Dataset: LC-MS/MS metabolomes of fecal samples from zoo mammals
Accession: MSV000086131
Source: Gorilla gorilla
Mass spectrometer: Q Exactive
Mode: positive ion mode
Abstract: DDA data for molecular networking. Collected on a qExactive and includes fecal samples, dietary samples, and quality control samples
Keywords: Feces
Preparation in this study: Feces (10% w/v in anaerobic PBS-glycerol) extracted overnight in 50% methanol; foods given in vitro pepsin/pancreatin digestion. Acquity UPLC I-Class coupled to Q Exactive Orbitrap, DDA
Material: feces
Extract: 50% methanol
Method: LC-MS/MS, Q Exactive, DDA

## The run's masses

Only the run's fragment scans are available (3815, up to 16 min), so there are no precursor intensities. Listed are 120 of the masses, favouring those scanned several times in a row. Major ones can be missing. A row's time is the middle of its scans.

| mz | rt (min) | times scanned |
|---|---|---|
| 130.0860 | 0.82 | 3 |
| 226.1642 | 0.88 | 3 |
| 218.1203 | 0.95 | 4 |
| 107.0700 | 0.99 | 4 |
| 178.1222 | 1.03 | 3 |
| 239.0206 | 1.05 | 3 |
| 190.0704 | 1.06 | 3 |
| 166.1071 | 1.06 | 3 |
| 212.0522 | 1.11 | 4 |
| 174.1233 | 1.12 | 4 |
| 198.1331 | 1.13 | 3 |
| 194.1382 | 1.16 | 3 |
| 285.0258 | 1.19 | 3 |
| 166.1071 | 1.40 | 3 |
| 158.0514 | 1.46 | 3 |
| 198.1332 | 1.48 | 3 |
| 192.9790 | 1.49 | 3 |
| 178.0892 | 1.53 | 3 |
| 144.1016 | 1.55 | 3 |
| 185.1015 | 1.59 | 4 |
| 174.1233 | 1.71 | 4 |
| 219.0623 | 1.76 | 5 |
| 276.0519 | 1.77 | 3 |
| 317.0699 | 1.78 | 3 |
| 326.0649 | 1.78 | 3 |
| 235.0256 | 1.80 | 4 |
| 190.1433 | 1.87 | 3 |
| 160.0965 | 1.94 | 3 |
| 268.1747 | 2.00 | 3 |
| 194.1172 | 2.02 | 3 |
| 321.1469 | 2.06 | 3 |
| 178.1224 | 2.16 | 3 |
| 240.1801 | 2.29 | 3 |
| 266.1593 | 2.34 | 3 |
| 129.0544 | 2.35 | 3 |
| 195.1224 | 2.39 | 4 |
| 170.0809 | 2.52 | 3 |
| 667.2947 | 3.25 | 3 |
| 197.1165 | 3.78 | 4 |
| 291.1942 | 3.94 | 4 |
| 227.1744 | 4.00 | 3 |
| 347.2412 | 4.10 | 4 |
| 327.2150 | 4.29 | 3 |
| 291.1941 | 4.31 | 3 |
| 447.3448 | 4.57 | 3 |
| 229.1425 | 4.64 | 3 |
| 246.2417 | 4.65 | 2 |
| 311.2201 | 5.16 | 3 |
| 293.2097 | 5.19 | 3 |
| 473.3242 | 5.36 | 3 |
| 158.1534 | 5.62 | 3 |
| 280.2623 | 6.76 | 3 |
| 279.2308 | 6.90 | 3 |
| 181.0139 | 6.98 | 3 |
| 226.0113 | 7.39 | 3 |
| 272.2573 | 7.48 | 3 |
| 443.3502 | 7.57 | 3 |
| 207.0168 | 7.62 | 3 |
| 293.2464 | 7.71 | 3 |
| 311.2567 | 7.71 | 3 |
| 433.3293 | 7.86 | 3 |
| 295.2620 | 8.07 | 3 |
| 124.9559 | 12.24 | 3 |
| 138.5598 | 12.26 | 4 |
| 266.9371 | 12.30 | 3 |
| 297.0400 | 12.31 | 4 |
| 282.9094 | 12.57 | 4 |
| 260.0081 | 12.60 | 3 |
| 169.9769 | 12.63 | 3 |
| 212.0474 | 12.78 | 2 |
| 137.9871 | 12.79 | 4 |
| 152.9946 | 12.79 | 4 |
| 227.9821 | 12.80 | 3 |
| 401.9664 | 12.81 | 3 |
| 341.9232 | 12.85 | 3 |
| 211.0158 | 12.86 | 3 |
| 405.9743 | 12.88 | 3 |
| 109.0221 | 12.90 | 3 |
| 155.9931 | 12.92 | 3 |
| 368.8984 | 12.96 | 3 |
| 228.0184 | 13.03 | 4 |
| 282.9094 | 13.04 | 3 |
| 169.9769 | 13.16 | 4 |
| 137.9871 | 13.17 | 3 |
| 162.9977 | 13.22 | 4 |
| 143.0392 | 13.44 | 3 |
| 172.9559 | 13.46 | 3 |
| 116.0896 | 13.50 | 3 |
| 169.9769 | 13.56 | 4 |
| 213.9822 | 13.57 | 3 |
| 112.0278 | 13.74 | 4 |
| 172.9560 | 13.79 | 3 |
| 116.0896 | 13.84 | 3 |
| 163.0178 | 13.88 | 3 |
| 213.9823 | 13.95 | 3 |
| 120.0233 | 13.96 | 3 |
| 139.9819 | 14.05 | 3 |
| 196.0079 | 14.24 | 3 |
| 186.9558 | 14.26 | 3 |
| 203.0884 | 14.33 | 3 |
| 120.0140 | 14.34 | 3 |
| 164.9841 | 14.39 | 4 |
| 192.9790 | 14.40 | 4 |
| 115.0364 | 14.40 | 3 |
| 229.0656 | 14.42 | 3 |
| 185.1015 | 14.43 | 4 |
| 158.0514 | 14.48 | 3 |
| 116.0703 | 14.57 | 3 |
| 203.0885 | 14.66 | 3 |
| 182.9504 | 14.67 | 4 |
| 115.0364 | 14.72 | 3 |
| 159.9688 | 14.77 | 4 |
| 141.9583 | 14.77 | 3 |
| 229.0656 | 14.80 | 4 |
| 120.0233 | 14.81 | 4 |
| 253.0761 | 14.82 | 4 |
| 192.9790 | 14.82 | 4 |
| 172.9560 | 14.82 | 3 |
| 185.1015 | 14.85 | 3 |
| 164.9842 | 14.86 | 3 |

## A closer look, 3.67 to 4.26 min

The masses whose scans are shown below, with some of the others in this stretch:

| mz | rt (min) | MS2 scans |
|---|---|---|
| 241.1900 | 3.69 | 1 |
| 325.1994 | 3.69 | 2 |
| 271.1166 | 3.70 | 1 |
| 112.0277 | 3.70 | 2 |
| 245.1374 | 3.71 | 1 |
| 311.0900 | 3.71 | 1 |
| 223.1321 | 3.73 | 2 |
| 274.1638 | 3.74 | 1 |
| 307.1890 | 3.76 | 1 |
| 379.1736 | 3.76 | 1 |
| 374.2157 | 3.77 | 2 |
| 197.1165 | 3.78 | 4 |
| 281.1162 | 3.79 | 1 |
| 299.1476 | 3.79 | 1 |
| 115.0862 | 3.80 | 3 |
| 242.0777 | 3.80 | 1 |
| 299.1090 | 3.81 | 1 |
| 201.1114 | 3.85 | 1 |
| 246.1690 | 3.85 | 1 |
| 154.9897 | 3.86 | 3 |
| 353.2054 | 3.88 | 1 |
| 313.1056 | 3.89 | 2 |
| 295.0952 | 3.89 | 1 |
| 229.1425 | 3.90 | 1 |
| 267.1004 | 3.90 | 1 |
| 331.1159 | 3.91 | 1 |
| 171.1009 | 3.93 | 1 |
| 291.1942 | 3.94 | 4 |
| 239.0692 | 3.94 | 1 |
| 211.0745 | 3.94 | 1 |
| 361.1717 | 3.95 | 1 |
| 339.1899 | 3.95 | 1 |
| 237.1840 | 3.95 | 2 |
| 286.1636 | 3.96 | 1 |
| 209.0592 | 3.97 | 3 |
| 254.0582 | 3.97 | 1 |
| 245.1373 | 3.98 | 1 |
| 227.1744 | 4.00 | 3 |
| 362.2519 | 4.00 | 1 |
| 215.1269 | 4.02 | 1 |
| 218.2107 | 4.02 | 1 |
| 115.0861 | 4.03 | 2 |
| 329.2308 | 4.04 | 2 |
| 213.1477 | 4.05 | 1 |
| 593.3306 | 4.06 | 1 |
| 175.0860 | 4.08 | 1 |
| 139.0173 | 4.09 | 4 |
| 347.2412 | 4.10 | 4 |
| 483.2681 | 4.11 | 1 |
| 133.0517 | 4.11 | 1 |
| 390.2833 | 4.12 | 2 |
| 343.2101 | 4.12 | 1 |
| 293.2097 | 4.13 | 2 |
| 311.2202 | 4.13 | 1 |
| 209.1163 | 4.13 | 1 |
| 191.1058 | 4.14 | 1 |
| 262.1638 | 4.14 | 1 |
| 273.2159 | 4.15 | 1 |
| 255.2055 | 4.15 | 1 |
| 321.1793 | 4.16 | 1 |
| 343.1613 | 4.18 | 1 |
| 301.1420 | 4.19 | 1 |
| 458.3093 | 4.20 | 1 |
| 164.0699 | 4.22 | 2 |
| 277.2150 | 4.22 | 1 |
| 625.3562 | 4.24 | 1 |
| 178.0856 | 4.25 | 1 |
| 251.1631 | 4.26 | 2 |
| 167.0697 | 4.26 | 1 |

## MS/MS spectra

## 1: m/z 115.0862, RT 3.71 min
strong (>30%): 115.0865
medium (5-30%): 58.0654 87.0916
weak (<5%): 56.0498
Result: Tentatively 1,3-Dimethyl-2-imidazolidinone, CN1CCN(C)C1=O (C5H10N2O, [M+H]+). Estimated probability 0.68.
Structure candidates for C5H10N2O [M+H]+, most likely first:
  1,3-Dimethyl-2-imidazolidinone, CN1CCN(C)C1=O 0.68
  1-methylpiperazin-2-one, CN1CCNCC1=O 0.07
  none of these 0.25
Peak formulas, by exact mass:
  56.0498 = C3H6N+ loss of C2H5NO
  58.0654 = C3H8N+ loss of C2H3NO
  87.0916 = C4H11N2+ loss of CO
  115.0865 = C5H11N2O+ precursor

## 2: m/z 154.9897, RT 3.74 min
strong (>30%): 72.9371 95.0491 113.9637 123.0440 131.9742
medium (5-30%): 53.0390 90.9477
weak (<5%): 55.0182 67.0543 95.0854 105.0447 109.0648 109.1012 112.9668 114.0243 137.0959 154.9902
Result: Likely iron adduct ion: FeC4H7N2O+. Estimated probability 0.90.

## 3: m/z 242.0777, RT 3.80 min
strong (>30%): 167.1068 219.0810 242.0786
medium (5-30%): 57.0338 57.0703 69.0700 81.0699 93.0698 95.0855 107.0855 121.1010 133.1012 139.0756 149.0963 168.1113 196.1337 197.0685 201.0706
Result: Composition C12H13NNaO3+; not identified further. This ion alone may not settle the call.

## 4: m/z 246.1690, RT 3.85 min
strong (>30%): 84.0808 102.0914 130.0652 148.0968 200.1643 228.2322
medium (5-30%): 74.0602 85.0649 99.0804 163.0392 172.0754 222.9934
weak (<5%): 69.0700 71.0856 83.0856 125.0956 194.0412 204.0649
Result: Composition C12H24NO4+; not identified further. Estimated probability 0.91. Likely class: Carboxylic acids and derivatives.
Peak formulas, by exact mass:
  69.0700 = C5H9+ loss of C7H15NO4
  71.0856 = C5H11+ loss of C7H13NO4
  74.0602 = C3H8NO+ loss of C9H16O3
  83.0856 = C6H11+ loss of C6H13NO4
  84.0808 = C5H10N+ loss of C7H14O4
  85.0649 = C5H9O+ loss of C7H15NO3
  99.0804 = C6H11O+ loss of C6H13NO3
  102.0914 = C5H12NO+ loss of C7H12O3
  130.0652 = C9H8N+
  148.0968 = C6H14NO3+ loss of C6H10O
  200.1643 = C11H22NO2+ loss of CH2O2

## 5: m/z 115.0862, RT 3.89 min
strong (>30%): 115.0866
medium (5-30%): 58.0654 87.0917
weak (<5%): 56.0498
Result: Tentatively 1,3-Dimethyl-2-imidazolidinone, CN1CCN(C)C1=O (C5H10N2O, [M+H]+). Estimated probability 0.68.
Structure candidates for C5H10N2O [M+H]+, most likely first:
  1,3-Dimethyl-2-imidazolidinone, CN1CCN(C)C1=O 0.68
  1-methylpiperazin-2-one, CN1CCNCC1=O 0.07
  none of these 0.25
Peak formulas, by exact mass:
  56.0498 = C3H6N+ loss of C2H5NO
  58.0654 = C3H8N+ loss of C2H3NO
  87.0917 = C4H11N2+ loss of CO
  115.0866 = C5H11N2O+ precursor

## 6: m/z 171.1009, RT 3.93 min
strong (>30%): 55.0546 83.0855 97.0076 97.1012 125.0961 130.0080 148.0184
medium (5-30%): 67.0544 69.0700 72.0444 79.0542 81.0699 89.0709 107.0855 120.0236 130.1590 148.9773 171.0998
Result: Composition C9H15O3+; not identified further. Estimated probability 1.00.
Peak formulas, by exact mass:
  55.0546 = C4H7+ loss of C5H8O3
  67.0544 = C5H7+ loss of C4H8O3
  69.0700 = C5H9+ loss of C4H6O3
  79.0542 = C6H7+ loss of C3H8O3
  81.0699 = C6H9+ loss of C3H6O3
  83.0855 = C6H11+ loss of C3H4O3
  97.1012 = C7H13+ loss of C2H2O3
  107.0855 = C8H11+ loss of CH2O2 + H2O
  125.0961 = C8H13O+ loss of CH2O2
  171.0998 = C9H15O3+ precursor

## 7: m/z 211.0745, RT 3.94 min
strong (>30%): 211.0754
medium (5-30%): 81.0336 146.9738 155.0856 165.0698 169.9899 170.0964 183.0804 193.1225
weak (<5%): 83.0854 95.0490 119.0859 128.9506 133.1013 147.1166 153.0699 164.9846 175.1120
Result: Tentative composition C14H11O2+.

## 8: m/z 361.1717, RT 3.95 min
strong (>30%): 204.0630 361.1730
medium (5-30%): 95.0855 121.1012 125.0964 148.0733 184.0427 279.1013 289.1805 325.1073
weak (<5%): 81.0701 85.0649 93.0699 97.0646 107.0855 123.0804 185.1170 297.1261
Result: Low-mass fragments fit 125.0964 C8H13O+, 121.1012 C9H13+, 107.0855 C8H11+, 95.0855 C7H11+, 93.0699 C7H9+. No formula scored well. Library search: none.

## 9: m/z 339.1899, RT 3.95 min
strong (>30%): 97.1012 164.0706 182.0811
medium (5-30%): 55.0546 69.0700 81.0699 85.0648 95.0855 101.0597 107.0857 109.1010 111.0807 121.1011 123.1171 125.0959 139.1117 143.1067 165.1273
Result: Tentative composition C17H27N2O5+. Estimated probability 0.51.
Peak formulas, by exact mass:
  55.0546 = C4H7+
  69.0700 = C5H9+
  81.0699 = C6H9+
  85.0648 = C5H9O+
  95.0855 = C7H11+
  97.1012 = C7H13+
  101.0597 = C5H9O2+
  107.0857 = C8H11+
  109.1010 = C8H13+
  111.0807 = C7H11O+
  121.1011 = C9H13+
  123.1171 = C9H15+
  125.0959 = C8H13O+
  139.1117 = C9H15O+
  143.1067 = C8H15O2+ loss of C9H12N2O3
  164.0706 = C9H10NO2+ loss of C8H17NO3
  165.1273 = C11H17O+ loss of C6H10N2O4
  182.0811 = C9H12NO3+ loss of C8H15NO2

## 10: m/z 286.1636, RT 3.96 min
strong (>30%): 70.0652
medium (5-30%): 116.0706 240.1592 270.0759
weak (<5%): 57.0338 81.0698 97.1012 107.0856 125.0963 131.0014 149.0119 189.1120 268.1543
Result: Likely formula C14H23NO5 ([M+H]+, ion C14H24NO5+). Estimated probability 0.98. Likely class: Carboxylic acids and derivatives.
Structure candidates for C14H23NO5 [M+H]+, most likely first:
  1-(8-carboxyoctanoyl)pyrrolidine-2-carboxylic acid, O=C(O)CCCCCCCC(=O)N1CCCC1C(=O)O (in silico) 0.17
  none of these 0.83
Peak formulas, by exact mass:
  70.0652 = C4H8N+
  116.0706 = C5H10NO2+ loss of C9H14O3
  240.1592 = C13H22NO3+ loss of CH2O2

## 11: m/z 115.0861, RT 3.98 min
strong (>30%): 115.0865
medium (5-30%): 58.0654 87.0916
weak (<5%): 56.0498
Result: Tentatively 1,3-Dimethyl-2-imidazolidinone, CN1CCN(C)C1=O (C5H10N2O, [M+H]+). Estimated probability 0.68.
Structure candidates for C5H10N2O [M+H]+, most likely first:
  1,3-Dimethyl-2-imidazolidinone, CN1CCN(C)C1=O 0.68
  1-methylpiperazin-2-one, CN1CCNCC1=O 0.07
  none of these 0.25
Peak formulas, by exact mass:
  56.0498 = C3H6N+ loss of C2H5NO
  58.0654 = C3H8N+ loss of C2H3NO
  87.0916 = C4H11N2+ loss of CO
  115.0865 = C5H11N2O+ precursor

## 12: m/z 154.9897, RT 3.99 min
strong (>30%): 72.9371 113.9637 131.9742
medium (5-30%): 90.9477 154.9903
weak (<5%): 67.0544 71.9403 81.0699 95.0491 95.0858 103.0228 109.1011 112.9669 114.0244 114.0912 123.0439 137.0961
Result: Likely inorganic or metal-containing ion. Estimated probability 0.80.

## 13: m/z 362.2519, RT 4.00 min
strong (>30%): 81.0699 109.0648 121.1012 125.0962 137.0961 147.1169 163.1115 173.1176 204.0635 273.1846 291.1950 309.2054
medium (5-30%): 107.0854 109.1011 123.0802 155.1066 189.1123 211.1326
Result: Likely formula C18H32O6 ([M+NH4]+, ion C18H36NO6+). Estimated probability 0.97.
Structure candidates for C18H32O6 [M+NH4]+, most likely first:
  delta14-10-PhytoF, CCC(O)C=CC1OC(C(O)CCCCCCCC(=O)O)CC1O 0.13
  delta14-9-PhytoF, CCC(O)C=CC(O)C1CC(O)C(CCCCCCCC(=O)O)O1 0.09
  delta10-13-PhytoF, CCC1OC(C(O)C=CC(O)CCCCCCCC(=O)O)CC1O 0.04
  FA 18:2+4O, CCC(O)C1CC(O)C(C=CC(O)CCCCCCCC(=O)O)O1 0.04
  none of these 0.70
Peak formulas, by exact mass:
  81.0699 = C6H9+
  107.0854 = C8H11+
  109.0648 = C7H9O+
  109.1011 = C8H13+
  121.1012 = C9H13+
  123.0802 = C8H11O+
  125.0962 = C8H13O+
  137.0961 = C9H13O+
  147.1169 = C11H15+
  155.1066 = C9H15O2+
  163.1115 = C11H15O+
  173.1176 = C9H17O3+ loss of C9H19NO3
  189.1123 = C9H17O4+ loss of C9H19NO2
  273.1846 = C18H25O2+
  291.1950 = C18H27O3+
  309.2054 = C18H29O4+ loss of 2 H2O + NH3

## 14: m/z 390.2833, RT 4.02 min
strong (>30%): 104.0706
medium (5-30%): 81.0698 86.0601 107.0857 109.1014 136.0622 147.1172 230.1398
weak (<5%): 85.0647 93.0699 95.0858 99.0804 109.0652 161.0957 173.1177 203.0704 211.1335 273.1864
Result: Tentative composition C20H40NO6+. The call may need more than this one scan. Estimated probability 0.60.
Peak formulas, by exact mass:
  81.0698 = C6H9+
  107.0857 = C8H11+
  109.0652 = C7H9O+
  109.1014 = C8H13+
  147.1172 = C11H15+
  173.1177 = C9H17O3+

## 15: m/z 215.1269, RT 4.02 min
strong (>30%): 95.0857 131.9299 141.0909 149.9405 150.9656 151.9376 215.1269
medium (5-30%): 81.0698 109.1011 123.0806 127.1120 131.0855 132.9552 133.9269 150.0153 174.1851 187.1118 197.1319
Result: Likely formula C11H18O4 ([M+H]+, ion C11H19O4+).

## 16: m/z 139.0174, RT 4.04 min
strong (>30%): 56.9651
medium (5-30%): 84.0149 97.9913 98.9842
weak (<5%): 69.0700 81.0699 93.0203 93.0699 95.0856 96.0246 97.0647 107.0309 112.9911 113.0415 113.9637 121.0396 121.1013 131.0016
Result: Likely calcium adduct ion: CaC4H7N2O+. Estimated probability 0.92.

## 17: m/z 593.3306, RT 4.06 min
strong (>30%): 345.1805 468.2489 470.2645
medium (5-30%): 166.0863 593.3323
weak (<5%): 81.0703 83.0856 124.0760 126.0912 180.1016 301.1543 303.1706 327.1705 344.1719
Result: Tentatively Urobilinogen, CCC1=C(C)C(Cc2[nH]c(Cc3[nH]c(CC4NC(=O)C(C)=C4CC)c(C)c3CCC(=O)O)c(CCC(=O)O)c2C)NC1=O (C33H44N4O6, [M+H]+). Estimated probability 0.57. Likely class: Tetrapyrroles and derivatives.
Structure candidates for C33H44N4O6 [M+H]+, most likely first:
  Urobilinogen, CCC1=C(C)C(Cc2[nH]c(Cc3[nH]c(CC4NC(=O)C(C)=C4CC)c(C)c3CCC(=O)O)c(CCC(=O)O)c2C)NC1=O 0.57
  CCC=C(C)C(Cc1[nH]c(C=C2N=C(CC3NC(=O)C(C)=C3CC)C(C)=C2CCC(=O)O)c(CCC(=O)O)c1C)NC=O 0.04
  CCC1=C(C)C(Cc2[nH]c(Cc3[nH]c(CC4NC(=O)C(CC)=C4C)c(C)c3CCC(=O)O)c(CCC(=O)O)c2C)NC1=O 0.04
  none of these 0.35
Peak formulas, by exact mass:
  166.0863 = C9H12NO2+
  180.1016 = C10H14NO2+
  345.1805 = C19H25N2O4+
  468.2489 = C26H34N3O5+ loss of C7H11NO
  470.2645 = C26H36N3O5+ loss of C7H9NO
  593.3323 = C33H45N4O6+ precursor

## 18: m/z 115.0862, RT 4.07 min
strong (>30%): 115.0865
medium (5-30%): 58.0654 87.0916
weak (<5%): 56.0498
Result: Tentatively 1,3-Dimethyl-2-imidazolidinone, CN1CCN(C)C1=O (C5H10N2O, [M+H]+). Estimated probability 0.68.
Structure candidates for C5H10N2O [M+H]+, most likely first:
  1,3-Dimethyl-2-imidazolidinone, CN1CCN(C)C1=O 0.68
  1-methylpiperazin-2-one, CN1CCNCC1=O 0.07
  none of these 0.25
Peak formulas, by exact mass:
  56.0498 = C3H6N+ loss of C2H5NO
  58.0654 = C3H8N+ loss of C2H3NO
  87.0916 = C4H11N2+ loss of CO
  115.0865 = C5H11N2O+ precursor

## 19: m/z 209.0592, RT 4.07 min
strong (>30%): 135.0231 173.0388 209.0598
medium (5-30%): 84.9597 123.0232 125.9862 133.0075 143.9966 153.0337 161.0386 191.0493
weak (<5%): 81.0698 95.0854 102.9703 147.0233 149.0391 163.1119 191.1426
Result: Tentative composition C14H9O2+. May be an in-source fragment. Estimated probability 0.89.

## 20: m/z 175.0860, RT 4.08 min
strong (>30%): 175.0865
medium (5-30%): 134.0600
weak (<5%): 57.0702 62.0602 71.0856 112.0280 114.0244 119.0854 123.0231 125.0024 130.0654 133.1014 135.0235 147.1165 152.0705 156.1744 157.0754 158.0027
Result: Composition C10H11N2O+; not identified further. Estimated probability 0.92.
Peak formulas, by exact mass:
  119.0854 = C9H11+ loss of CN2O
  130.0654 = C9H8N+ loss of CH3NO
  134.0600 = C8H8NO+ loss of C2H3N
  157.0754 = C10H9N2+ loss of H2O
  175.0865 = C10H11N2O+ precursor

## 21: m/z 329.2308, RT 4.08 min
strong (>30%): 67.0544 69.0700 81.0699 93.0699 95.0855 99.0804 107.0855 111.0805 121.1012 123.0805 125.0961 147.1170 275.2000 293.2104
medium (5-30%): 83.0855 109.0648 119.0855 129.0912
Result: Mass differences fit 2 H2O to 293.2104, 3 H2O to 275.2000. Low-mass fragments fit 147.1170 C11H15+, 129.0912 C7H13O2+, 125.0961 C8H13O+, 123.0805 C8H11O+, 121.1012 C9H13+, 119.0855 C9H11+, 111.0805 C7H11O+, 109.0648 C7H9O+, 107.0855 C8H11+, 99.0804 C6H11O+, 95.0855 C7H11+, 93.0699 C7H9+, 83.0855 C6H11+, 81.0699 C6H9+, 69.0700 C5H9+, 67.0544 C5H7+. No formula scored well. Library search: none.

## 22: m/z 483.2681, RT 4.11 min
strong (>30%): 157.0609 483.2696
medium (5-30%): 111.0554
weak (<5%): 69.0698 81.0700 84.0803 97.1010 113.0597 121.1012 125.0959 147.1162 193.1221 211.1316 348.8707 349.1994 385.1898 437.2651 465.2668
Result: Tentative composition C24H39N2O8+. Estimated probability 0.71.
Peak formulas, by exact mass:
  111.0554 = C5H7N2O+
  157.0609 = C6H9N2O3+
  193.1221 = C12H17O2+
  437.2651 = C23H37N2O6+ loss of CH2O2
  483.2696 = C24H39N2O8+ precursor

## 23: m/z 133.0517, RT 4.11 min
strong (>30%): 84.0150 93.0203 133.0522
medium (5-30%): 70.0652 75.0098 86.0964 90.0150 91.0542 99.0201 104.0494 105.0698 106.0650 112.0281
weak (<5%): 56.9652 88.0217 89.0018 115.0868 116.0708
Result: Low-mass fragments fit 104.0494 C7H6N+, 91.0542 C7H7+, 70.0652 C4H8N+. No formula scored well. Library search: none.

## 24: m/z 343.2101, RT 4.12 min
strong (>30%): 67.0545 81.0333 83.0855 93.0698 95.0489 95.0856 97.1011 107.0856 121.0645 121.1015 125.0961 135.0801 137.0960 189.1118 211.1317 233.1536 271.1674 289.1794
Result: Mass differences fit 3 H2O to 289.1794. Low-mass fragments fit 137.0960 C9H13O+, 135.0801 C9H11O+, 125.0961 C8H13O+, 121.1015 C9H13+, 121.0645 C8H9O+, 107.0856 C8H11+, 97.1011 C7H13+, 95.0856 C7H11+, 95.0489 C6H7O+, 93.0698 C7H9+, 83.0855 C6H11+, 81.0333 C5H5O+, 67.0545 C5H7+. No formula scored well. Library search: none.

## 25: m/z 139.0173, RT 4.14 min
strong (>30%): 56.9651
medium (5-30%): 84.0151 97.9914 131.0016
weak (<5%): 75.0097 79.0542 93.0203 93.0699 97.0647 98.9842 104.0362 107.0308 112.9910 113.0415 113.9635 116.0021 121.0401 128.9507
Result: Likely calcium adduct ion: CaC4H7N2O+. Estimated probability 0.92.

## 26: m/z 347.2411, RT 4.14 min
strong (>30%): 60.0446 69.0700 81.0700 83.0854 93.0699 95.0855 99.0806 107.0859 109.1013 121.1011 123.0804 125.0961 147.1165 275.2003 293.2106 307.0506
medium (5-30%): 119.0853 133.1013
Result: Likely formula C18H34O6 ([M+H]+, ion C18H35O6+). Estimated probability 0.89.
Peak formulas, by exact mass:
  69.0700 = C5H9+
  81.0700 = C6H9+
  83.0854 = C6H11+
  93.0699 = C7H9+
  95.0855 = C7H11+
  99.0806 = C6H11O+
  107.0859 = C8H11+
  109.1013 = C8H13+
  119.0853 = C9H11+
  121.1011 = C9H13+
  123.0804 = C8H11O+
  125.0961 = C8H13O+
  133.1013 = C10H13+
  147.1165 = C11H15+
  275.2003 = C18H27O2+
  293.2106 = C18H29O3+ loss of 3 H2O

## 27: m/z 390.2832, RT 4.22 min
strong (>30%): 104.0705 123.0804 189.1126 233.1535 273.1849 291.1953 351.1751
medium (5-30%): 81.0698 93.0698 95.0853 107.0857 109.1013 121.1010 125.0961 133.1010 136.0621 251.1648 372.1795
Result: Likely formula C20H39NO6 ([M+H]+, ion C20H40NO6+). A better scan would help confirm this. Estimated probability 0.81.
Structure candidates for C20H39NO6 [M+H]+, most likely first:
  O=C(O)CNC(=O)CCCCCCCC(O)C(O)CCCCCCCCO (in silico) 0.10
  none of these 0.90
Peak formulas, by exact mass:
  81.0698 = C6H9+
  93.0698 = C7H9+
  95.0853 = C7H11+
  104.0705 = C4H10NO2+
  107.0857 = C8H11+
  109.1013 = C8H13+
  121.1010 = C9H13+
  123.0804 = C8H11O+
  125.0961 = C8H13O+
  133.1010 = C10H13+
  189.1126 = C9H17O4+
  273.1849 = C18H25O2+
  291.1953 = C18H27O3+

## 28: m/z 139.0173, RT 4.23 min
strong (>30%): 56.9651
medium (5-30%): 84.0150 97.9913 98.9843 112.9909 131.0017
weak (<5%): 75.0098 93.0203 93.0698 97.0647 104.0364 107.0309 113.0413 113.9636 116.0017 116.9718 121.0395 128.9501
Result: Likely calcium adduct ion: CaC4H7N2O+. Estimated probability 0.92.

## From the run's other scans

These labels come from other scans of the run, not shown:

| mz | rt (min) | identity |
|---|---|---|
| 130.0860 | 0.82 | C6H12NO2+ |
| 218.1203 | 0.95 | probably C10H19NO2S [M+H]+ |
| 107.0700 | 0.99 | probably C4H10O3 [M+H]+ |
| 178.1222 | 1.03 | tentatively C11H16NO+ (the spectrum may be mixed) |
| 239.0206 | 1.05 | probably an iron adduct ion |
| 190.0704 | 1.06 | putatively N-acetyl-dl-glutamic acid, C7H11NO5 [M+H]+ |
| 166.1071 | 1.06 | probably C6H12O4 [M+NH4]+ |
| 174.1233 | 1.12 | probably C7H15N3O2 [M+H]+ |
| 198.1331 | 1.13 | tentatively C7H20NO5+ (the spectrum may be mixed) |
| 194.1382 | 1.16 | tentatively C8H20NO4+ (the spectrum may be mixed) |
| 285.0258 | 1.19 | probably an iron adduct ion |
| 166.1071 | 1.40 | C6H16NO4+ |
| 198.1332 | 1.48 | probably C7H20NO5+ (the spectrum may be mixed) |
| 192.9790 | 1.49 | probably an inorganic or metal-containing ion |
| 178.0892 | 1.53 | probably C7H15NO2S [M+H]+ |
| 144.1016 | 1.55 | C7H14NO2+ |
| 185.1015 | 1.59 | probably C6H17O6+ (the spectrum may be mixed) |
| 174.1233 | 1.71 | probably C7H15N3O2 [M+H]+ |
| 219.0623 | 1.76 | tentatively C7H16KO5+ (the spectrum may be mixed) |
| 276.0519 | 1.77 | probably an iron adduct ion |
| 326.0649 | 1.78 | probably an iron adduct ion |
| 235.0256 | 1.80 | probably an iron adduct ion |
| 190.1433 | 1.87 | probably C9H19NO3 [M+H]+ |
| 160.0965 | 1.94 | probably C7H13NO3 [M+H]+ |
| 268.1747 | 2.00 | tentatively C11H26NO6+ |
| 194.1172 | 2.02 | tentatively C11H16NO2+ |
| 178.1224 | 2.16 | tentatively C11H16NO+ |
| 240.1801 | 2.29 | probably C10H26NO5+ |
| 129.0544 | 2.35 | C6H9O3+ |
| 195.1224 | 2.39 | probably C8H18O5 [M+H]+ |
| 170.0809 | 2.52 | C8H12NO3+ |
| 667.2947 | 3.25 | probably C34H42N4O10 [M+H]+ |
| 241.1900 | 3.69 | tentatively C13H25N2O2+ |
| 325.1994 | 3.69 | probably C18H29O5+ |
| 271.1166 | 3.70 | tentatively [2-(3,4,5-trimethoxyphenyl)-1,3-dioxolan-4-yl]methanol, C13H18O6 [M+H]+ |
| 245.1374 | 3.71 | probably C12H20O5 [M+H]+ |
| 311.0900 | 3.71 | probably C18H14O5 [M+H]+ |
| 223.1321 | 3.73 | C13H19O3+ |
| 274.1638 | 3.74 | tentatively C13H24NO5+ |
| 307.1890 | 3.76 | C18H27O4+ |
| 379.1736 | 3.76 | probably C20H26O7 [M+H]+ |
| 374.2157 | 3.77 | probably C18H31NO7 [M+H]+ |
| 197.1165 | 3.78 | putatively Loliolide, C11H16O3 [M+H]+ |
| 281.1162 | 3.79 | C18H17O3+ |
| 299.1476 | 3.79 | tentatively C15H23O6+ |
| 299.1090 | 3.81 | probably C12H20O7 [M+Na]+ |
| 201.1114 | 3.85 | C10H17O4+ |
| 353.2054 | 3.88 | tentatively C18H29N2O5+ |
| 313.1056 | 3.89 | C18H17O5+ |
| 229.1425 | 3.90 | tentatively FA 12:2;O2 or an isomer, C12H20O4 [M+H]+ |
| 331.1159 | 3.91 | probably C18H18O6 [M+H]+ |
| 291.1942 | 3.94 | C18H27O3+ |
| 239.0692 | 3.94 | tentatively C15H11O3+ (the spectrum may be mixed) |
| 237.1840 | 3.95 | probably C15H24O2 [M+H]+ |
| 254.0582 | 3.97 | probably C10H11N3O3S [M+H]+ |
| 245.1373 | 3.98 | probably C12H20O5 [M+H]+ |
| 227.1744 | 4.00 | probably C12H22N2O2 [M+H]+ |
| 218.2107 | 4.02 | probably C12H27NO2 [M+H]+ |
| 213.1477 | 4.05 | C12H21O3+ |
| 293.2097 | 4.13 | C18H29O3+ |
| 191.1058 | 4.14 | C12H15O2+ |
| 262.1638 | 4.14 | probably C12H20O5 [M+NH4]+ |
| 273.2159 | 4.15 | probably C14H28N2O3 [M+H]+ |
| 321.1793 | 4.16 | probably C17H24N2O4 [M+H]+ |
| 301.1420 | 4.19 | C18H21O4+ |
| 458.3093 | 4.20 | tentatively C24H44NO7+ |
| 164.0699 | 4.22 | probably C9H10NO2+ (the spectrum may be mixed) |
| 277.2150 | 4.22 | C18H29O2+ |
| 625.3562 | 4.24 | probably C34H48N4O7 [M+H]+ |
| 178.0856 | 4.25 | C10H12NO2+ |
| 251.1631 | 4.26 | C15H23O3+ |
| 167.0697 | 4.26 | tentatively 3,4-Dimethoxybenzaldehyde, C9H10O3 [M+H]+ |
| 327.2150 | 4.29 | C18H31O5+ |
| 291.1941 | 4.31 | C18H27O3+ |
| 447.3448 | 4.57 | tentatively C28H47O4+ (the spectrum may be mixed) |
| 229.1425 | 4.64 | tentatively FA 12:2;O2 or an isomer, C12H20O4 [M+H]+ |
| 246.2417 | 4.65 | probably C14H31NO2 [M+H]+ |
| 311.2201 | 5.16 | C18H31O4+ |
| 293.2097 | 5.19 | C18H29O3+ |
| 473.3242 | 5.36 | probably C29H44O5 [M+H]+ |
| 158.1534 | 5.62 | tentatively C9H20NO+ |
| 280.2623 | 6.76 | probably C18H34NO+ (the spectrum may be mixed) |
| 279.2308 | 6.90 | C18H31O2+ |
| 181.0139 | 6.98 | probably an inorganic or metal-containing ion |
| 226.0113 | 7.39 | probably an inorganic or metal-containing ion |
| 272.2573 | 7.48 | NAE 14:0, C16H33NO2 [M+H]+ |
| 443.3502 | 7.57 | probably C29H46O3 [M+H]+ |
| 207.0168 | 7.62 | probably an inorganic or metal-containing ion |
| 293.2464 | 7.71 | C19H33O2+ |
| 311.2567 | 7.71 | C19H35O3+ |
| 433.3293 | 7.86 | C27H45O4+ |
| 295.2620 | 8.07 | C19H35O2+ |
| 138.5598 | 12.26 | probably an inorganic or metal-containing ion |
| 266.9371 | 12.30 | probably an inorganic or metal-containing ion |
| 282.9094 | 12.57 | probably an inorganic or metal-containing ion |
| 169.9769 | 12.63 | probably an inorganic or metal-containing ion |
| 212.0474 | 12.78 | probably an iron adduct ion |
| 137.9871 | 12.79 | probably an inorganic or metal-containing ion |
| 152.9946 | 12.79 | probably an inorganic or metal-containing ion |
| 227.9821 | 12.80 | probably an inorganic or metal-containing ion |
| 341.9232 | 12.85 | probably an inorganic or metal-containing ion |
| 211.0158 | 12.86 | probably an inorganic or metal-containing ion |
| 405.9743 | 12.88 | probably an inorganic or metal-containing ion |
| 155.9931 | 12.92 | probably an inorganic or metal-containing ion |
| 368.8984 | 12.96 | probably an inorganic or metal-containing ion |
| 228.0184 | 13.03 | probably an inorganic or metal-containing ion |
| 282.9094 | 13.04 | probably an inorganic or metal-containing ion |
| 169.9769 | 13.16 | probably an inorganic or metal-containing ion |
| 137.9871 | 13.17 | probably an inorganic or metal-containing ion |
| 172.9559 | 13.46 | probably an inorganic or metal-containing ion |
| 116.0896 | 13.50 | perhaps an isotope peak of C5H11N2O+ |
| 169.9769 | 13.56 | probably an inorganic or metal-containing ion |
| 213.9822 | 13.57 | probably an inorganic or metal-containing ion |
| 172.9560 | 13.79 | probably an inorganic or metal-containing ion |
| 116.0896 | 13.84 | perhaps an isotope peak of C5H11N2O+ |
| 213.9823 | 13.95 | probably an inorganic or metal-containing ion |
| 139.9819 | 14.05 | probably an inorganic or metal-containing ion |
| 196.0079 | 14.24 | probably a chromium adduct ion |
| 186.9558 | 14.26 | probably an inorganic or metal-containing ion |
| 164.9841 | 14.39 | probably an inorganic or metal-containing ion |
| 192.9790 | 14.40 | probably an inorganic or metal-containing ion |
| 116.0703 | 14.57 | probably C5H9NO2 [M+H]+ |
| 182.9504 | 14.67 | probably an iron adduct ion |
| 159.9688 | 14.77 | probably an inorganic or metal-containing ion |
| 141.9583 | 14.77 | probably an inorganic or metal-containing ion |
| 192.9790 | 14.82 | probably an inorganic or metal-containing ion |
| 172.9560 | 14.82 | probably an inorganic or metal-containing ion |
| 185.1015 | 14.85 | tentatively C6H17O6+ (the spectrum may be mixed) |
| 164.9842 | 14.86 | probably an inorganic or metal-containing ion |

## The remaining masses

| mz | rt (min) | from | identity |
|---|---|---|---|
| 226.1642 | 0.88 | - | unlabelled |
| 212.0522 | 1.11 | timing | probably [M+Na]+ of the molecule that gives 190.0704 (putatively N-acetyl-dl-glutamic acid) |
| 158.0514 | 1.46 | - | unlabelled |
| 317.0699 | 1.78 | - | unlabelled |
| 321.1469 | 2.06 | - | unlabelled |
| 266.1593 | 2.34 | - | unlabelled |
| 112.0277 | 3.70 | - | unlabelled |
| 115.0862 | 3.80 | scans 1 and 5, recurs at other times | tentatively 1,3-Dimethyl-2-imidazolidinone, C5H10N2O [M+H]+ (perhaps background, or a peak's tail) |
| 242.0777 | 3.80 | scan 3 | probably C12H13NNaO3+ |
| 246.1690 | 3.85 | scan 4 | C12H24NO4+ |
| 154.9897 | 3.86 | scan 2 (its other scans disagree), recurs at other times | probably an iron adduct ion (perhaps background, or a peak's tail) |
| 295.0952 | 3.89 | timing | probably [M+H-2H2O]+ of the molecule that gives 331.1159 (C18H18O6) |
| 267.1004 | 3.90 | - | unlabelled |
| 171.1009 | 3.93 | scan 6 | C9H15O3+ |
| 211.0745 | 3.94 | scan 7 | tentatively C14H11O2+ |
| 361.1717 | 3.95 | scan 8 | unlabelled |
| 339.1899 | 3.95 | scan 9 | tentatively C17H27N2O5+ |
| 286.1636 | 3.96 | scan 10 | probably C14H23NO5 [M+H]+ |
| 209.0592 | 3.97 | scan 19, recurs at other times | tentatively C14H9O2+ (perhaps background, or a peak's tail) |
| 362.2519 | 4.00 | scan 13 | probably C18H32O6 [M+NH4]+ |
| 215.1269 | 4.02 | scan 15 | probably C11H18O4 [M+H]+ |
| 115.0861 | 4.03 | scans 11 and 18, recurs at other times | tentatively 1,3-Dimethyl-2-imidazolidinone, C5H10N2O [M+H]+ (perhaps background, or a peak's tail) |
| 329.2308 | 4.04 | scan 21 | unlabelled |
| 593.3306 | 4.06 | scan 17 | tentatively Urobilinogen, C33H44N4O6 [M+H]+ |
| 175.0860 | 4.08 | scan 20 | C10H11N2O+ |
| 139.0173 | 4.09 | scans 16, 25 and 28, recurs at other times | probably a calcium adduct ion (perhaps background, or a peak's tail) |
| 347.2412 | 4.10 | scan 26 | probably C18H34O6 [M+H]+ |
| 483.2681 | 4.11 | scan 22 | tentatively C24H39N2O8+ |
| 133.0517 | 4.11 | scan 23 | unlabelled |
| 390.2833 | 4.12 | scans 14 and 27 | probably C20H39NO6 [M+H]+ |
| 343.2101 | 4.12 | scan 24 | unlabelled |
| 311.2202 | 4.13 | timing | probably [M+H-2H2O]+ of the molecule that gives 347.2412 (C18H34O6) |
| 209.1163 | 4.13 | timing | probably [M+H-2H2O]+ of the molecule that gives 262.1638 (C12H20O5) |
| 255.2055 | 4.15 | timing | probably [M+H-H2O]+ of the molecule that gives 273.2159 (C14H28N2O3) |
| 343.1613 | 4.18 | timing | probably [M+Na]+ of the molecule that gives 321.1793 (C17H24N2O4) |
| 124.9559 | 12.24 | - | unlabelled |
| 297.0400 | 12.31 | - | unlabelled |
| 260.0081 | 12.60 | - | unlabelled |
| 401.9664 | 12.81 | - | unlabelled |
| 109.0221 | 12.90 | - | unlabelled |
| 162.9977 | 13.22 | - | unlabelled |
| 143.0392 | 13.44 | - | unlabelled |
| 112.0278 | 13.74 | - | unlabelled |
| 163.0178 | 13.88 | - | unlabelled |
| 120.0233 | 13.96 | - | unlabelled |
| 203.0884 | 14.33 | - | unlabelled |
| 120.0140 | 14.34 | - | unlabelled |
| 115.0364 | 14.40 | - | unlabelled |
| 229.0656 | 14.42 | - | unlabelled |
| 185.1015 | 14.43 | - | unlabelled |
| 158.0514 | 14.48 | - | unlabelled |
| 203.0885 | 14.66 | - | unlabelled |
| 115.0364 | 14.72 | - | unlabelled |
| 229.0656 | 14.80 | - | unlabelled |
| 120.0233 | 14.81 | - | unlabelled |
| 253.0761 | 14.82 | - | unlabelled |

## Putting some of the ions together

- At 1.06 min, 2 masses probably come from one molecule, putatively N-acetyl-dl-glutamic acid (C7H11NO5): 190.0704 [M+H]+ and 212.0522 [M+Na]+.
- At 3.91 min, 2 masses probably come from one molecule, C18H18O6: 331.1159 [M+H]+ and 295.0952 [M+H-2H2O]+.
- At 4.10 min, 2 masses probably come from one molecule, C18H34O6: 347.2412 [M+H]+ and 311.2202 [M+H-2H2O]+.
- At 4.14 min, 2 masses probably come from one molecule, C12H20O5: 262.1638 [M+NH4]+ and 209.1163 [M+H-2H2O]+.
- At 4.15 min, 2 masses probably come from one molecule, C14H28N2O3: 273.2159 [M+H]+ and 255.2055 [M+H-H2O]+.
- At 4.16 min, 2 masses probably come from one molecule, C17H24N2O4: 321.1793 [M+H]+ and 343.1613 [M+Na]+.